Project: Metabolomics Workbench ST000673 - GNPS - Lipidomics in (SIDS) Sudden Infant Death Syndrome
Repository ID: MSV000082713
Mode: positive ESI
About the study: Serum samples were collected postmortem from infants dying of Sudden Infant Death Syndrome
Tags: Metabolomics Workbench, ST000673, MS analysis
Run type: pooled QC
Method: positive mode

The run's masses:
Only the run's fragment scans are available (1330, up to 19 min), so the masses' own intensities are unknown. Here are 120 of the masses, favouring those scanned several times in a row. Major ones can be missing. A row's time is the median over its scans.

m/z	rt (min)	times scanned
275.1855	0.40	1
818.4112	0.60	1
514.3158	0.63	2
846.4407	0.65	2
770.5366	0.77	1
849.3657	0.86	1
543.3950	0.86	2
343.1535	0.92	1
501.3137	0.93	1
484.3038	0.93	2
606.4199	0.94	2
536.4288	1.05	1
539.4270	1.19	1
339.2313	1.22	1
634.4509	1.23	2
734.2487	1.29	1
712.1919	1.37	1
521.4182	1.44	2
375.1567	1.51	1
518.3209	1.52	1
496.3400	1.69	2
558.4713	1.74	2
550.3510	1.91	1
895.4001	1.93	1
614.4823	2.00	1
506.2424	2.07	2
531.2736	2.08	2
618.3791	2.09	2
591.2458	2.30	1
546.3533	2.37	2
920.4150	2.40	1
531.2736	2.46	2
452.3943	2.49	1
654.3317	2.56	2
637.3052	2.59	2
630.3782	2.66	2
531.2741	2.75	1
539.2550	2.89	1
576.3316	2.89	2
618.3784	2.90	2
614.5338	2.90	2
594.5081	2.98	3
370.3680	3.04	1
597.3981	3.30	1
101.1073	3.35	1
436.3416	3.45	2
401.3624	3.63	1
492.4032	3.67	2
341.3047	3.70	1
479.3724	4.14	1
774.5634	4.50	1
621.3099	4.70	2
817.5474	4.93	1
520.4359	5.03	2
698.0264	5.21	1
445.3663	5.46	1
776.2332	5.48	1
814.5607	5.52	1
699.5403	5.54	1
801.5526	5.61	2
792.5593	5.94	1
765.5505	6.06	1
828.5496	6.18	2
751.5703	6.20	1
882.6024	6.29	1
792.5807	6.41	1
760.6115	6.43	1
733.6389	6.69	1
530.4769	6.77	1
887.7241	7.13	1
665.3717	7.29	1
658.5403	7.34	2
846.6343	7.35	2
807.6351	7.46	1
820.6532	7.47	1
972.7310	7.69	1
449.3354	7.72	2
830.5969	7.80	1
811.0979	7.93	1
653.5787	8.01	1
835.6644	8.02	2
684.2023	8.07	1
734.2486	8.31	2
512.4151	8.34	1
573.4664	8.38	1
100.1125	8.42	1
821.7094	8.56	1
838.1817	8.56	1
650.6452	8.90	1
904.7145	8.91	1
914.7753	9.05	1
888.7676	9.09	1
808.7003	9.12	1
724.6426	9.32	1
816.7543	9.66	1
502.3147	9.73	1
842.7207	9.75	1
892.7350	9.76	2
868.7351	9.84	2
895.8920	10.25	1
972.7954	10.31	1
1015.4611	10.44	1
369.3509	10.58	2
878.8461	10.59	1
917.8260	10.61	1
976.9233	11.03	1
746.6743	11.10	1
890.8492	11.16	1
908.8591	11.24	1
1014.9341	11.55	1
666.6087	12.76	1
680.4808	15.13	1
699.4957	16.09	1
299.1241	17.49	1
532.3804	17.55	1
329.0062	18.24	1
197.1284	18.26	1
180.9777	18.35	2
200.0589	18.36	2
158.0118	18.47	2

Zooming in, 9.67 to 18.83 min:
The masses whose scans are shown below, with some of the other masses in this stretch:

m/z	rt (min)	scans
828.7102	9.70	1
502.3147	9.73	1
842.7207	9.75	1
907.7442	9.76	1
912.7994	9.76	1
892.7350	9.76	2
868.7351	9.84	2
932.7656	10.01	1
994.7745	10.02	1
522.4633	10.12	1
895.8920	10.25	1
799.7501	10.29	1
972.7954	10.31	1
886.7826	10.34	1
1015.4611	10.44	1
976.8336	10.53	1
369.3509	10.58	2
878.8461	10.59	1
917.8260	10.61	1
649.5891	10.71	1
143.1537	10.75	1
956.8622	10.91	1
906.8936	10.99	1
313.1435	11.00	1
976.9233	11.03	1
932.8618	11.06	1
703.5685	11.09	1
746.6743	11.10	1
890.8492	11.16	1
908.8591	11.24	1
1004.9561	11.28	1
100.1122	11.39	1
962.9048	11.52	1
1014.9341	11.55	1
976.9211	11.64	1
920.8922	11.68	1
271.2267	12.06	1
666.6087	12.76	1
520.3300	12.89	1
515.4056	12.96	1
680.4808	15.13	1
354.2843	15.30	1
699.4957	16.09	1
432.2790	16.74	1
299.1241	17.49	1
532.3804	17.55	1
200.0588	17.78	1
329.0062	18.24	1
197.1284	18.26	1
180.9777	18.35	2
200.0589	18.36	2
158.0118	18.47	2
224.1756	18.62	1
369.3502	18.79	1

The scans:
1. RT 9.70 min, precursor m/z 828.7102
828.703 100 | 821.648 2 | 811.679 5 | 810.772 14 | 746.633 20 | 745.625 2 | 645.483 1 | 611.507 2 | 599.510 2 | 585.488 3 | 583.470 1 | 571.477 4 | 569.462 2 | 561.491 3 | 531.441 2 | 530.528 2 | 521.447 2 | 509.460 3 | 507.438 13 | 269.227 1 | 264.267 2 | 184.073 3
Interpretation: Best ion formula, uncertain: C52H94NO6+. Estimated probability 0.80.
Peak assignments:
- 828.703 C52H94NO6+ (precursor)
- 811.679 C52H91O6+ loss of NH3
- 746.633 C46H84NO6+ loss of C6H10
- 611.507 C40H67O4+
- 585.488 C38H65O4+
- 583.470 C38H63O4+
- 561.491 C36H65O4+
- 531.441 C34H59O4+
- 530.528 C36H68NO+
- 521.447 C32H59NO4+•
- 509.460 C35H59NO+•
- 507.438 C32H59O4+
- 269.227 C20H29+

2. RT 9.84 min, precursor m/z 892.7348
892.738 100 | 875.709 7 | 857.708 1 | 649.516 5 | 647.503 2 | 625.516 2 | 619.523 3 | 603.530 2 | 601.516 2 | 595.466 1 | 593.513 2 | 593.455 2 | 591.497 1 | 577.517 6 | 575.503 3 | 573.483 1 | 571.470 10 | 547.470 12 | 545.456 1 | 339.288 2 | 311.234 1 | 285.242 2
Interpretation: triacylglycerol; TG 54:8; C57H94O6; [M+NH4]+.
Peak assignments:
- 892.738 C57H98NO6+ (precursor)
- 875.709 C57H95O6+ loss of NH3
- 649.516 C43H69O4+
- 647.503 C43H67O4+
- 625.516 C41H69O4+
- 601.516 C39H69O4+
- 593.513 C37H69O5+
- 593.455 C39H61O4+
- 591.497 C37H67O5+
- 577.517 C37H69O4+
- 575.503 C37H67O4+
- 571.470 C37H63O4+
- 547.470 C35H63O4+
- 545.456 C35H61O4+
- 339.288 C21H39O3+
- 285.242 C17H33O3+

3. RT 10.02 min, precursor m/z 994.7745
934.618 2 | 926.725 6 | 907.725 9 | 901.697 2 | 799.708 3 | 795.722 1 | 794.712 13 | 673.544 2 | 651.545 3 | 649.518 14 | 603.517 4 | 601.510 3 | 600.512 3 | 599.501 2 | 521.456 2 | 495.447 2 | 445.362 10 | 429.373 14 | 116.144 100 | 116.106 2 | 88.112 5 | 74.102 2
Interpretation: Low-mass fragments fit 116.144 C7H18N+, 88.112 C5H14N+.

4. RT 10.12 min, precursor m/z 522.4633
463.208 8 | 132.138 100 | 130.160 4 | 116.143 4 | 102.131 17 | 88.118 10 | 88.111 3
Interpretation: Low-mass fragments fit 132.138 C7H18NO+. Ranked ion formulas (unconfirmed): C29H65NO4P+ 0.60.

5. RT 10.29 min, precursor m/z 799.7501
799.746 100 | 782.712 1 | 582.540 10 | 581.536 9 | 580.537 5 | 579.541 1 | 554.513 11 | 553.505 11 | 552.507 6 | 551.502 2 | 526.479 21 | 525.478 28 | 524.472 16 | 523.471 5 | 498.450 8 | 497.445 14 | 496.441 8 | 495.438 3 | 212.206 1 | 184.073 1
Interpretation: Best ion formula, uncertain: C48H99N2O6+. This ion alone may not settle the call. Estimated probability 0.82.
Peak assignments:
- 799.746 C48H99N2O6+ (precursor)
- 554.513 C34H68NO4+
- 498.450 C30H60NO4+

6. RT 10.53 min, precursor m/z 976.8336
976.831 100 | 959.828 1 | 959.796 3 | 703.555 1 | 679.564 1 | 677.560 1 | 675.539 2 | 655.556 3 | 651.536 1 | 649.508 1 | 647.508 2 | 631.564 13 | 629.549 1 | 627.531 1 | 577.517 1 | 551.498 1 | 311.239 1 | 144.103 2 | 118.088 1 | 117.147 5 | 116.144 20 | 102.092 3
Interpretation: Best ion formula, uncertain: C63H110NO6+. Estimated probability 0.75.
Peak assignments:
- 976.831 C63H110NO6+ (precursor)
- 679.564 C45H75O4+
- 675.539 C41H73NO6+•
- 655.556 C42H73NO4+•
- 631.564 C41H75O4+
- 629.549 C41H73O4+
- 577.517 C37H69O4+

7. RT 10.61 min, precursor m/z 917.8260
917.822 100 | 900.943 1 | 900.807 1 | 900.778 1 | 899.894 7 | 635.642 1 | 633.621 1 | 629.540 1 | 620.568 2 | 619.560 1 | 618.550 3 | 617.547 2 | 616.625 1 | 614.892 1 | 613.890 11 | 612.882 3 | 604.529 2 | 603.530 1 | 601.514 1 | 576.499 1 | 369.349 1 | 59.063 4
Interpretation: Ion formula C57H109N2O6+; adduct and structure open. This ion alone may not settle the call.

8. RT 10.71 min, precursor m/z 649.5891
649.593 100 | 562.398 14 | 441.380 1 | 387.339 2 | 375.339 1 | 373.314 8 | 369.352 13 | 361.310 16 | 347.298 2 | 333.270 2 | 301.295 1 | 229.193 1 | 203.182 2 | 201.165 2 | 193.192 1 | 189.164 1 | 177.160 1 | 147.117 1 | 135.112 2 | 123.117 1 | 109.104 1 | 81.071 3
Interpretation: Ion formula C45H77O2+; adduct and structure open. A better scan would help confirm this.

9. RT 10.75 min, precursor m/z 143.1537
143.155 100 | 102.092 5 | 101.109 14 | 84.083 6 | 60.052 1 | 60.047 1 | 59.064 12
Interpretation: Best ion formula, uncertain: C8H19N2+. The call may need more than this one scan.

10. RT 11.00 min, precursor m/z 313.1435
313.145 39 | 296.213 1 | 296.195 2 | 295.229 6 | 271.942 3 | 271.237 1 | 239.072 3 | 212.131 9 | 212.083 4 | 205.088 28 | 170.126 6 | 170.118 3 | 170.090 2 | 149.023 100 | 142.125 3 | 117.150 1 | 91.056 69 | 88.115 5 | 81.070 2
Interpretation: Best ion formula, uncertain: C19H21O4+. The call may need more than this one scan. Estimated probability 0.65.
Possible structures for C19H20O4 [M+H]+ (probability):
- Benzyl butyl phthalate, CCCCOC(=O)c1ccccc1C(=O)OCc1ccccc1, p=55%
- none of these, p=45%
Peak assignments:
- 313.145 C19H21O4+ (precursor)
- 149.023 C8H5O3+

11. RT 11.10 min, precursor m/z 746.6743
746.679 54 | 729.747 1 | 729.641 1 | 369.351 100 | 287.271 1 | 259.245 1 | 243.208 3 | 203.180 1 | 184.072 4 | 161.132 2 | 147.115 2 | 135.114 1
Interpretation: Probably CE 24:4, C51H84O2, as [M+NH4]+. Estimated probability 0.74.
Peak assignments:
- 746.679 C51H88NO2+ (precursor)
- 369.351 C27H45+

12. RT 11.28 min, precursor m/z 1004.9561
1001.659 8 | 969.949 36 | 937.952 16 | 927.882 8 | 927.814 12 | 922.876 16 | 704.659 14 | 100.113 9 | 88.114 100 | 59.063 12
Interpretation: Best ion formula, uncertain: C64H126NO6+.

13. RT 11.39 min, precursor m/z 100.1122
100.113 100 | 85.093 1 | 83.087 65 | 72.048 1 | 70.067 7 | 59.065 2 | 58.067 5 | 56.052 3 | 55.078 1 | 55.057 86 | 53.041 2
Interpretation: Ion formula C6H14N+; adduct and structure open. Possibly formed in the source.

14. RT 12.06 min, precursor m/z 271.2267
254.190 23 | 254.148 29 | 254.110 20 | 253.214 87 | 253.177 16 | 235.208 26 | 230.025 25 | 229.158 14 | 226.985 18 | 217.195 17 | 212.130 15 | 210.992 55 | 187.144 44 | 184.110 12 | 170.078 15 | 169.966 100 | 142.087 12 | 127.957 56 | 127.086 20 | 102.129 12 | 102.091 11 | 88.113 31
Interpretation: Mass differences fit 3 H2O to 217.195.

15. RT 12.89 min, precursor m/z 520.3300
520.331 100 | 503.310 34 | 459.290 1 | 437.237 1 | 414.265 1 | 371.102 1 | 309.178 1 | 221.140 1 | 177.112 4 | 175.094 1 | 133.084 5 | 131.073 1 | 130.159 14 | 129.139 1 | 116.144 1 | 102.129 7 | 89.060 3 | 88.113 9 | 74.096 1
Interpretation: Low-mass fragments fit 130.159 C8H20N+, 89.060 C4H9O2+.

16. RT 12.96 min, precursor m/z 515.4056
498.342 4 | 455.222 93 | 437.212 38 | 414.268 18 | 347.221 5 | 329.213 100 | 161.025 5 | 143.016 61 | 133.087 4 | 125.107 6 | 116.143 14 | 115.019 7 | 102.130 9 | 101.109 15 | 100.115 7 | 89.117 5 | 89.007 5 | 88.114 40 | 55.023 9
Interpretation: Low-mass fragments fit 125.107 C7H13N2+, 116.143 C7H18N+.

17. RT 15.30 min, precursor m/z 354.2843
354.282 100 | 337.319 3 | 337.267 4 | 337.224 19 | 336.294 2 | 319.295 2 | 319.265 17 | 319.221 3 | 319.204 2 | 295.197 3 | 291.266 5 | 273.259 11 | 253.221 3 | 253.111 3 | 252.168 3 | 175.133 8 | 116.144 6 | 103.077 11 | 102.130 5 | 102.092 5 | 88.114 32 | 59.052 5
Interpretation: Low-mass fragments fit 116.144 C7H18N+, 102.092 C5H12NO+.

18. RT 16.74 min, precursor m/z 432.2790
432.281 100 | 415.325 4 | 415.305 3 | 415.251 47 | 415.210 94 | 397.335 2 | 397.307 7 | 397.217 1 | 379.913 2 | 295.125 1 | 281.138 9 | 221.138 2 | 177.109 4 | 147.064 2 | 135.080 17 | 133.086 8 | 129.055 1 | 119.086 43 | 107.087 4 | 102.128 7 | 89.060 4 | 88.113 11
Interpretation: Best ion formula, uncertain: C18H42NO10+. The call may need more than this one scan.

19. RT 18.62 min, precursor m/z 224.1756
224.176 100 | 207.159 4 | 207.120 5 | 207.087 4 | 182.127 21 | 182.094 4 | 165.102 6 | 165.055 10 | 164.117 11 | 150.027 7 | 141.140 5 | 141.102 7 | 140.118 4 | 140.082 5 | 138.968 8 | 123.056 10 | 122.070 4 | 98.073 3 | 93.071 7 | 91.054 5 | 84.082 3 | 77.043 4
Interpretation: Mass differences fit C3H9N to 165.102. Low-mass fragments fit 165.102 C9H13N2O+, 123.056 C6H7N2O+, 91.054 C7H7+, 84.082 C5H10N+.

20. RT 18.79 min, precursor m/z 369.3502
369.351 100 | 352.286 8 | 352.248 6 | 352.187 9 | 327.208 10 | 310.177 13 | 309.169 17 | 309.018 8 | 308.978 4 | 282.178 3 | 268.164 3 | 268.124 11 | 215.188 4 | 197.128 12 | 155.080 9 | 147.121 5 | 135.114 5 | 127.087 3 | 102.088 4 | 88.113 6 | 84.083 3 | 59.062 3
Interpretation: Low-mass fragments fit 127.087 C6H11N2O+.

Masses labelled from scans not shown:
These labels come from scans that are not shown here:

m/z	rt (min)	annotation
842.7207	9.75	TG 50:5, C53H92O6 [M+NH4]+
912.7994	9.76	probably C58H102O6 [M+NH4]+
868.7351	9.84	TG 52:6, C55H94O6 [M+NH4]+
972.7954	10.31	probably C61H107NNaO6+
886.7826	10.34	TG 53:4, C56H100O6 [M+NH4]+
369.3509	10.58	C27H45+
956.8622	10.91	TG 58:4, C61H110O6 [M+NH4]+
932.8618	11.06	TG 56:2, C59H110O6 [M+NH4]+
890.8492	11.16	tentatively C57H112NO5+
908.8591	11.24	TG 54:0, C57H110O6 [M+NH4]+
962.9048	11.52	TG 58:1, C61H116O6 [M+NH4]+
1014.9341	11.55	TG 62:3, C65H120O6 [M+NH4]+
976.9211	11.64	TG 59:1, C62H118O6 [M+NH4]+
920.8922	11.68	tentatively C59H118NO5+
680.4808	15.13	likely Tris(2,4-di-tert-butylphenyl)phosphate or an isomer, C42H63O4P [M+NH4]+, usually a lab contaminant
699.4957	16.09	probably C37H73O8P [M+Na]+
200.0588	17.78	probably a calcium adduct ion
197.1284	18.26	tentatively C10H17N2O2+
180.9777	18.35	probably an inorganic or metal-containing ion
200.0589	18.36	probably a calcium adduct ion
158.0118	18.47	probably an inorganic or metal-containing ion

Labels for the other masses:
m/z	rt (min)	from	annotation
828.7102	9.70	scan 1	tentatively C52H94NO6+
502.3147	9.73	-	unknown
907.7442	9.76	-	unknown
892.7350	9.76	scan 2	TG 54:8, C57H94O6 [M+NH4]+
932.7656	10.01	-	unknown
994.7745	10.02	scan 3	unknown
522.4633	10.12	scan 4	unknown
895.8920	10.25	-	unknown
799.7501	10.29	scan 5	tentatively C48H99N2O6+
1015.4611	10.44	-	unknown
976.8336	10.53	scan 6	tentatively C63H110NO6+
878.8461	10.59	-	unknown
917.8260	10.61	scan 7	probably C57H109N2O6+
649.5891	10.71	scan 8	probably C45H77O2+
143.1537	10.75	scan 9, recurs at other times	tentatively C8H19N2+ (perhaps background, or a peak's tail)
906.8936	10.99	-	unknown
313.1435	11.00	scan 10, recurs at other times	tentatively C19H21O4+ (perhaps background, or a peak's tail)
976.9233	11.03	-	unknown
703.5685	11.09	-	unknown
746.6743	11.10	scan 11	likely CE 24:4, C51H84O2 [M+NH4]+
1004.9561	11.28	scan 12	tentatively C64H126NO6+
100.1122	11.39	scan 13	probably C6H14N+
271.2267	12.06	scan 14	unknown
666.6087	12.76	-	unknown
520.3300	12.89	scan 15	unknown
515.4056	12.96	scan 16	unknown
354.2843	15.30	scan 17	unknown
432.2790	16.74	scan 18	tentatively C18H42NO10+
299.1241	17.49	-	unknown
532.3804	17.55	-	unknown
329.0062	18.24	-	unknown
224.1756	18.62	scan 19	unknown
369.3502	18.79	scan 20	unknown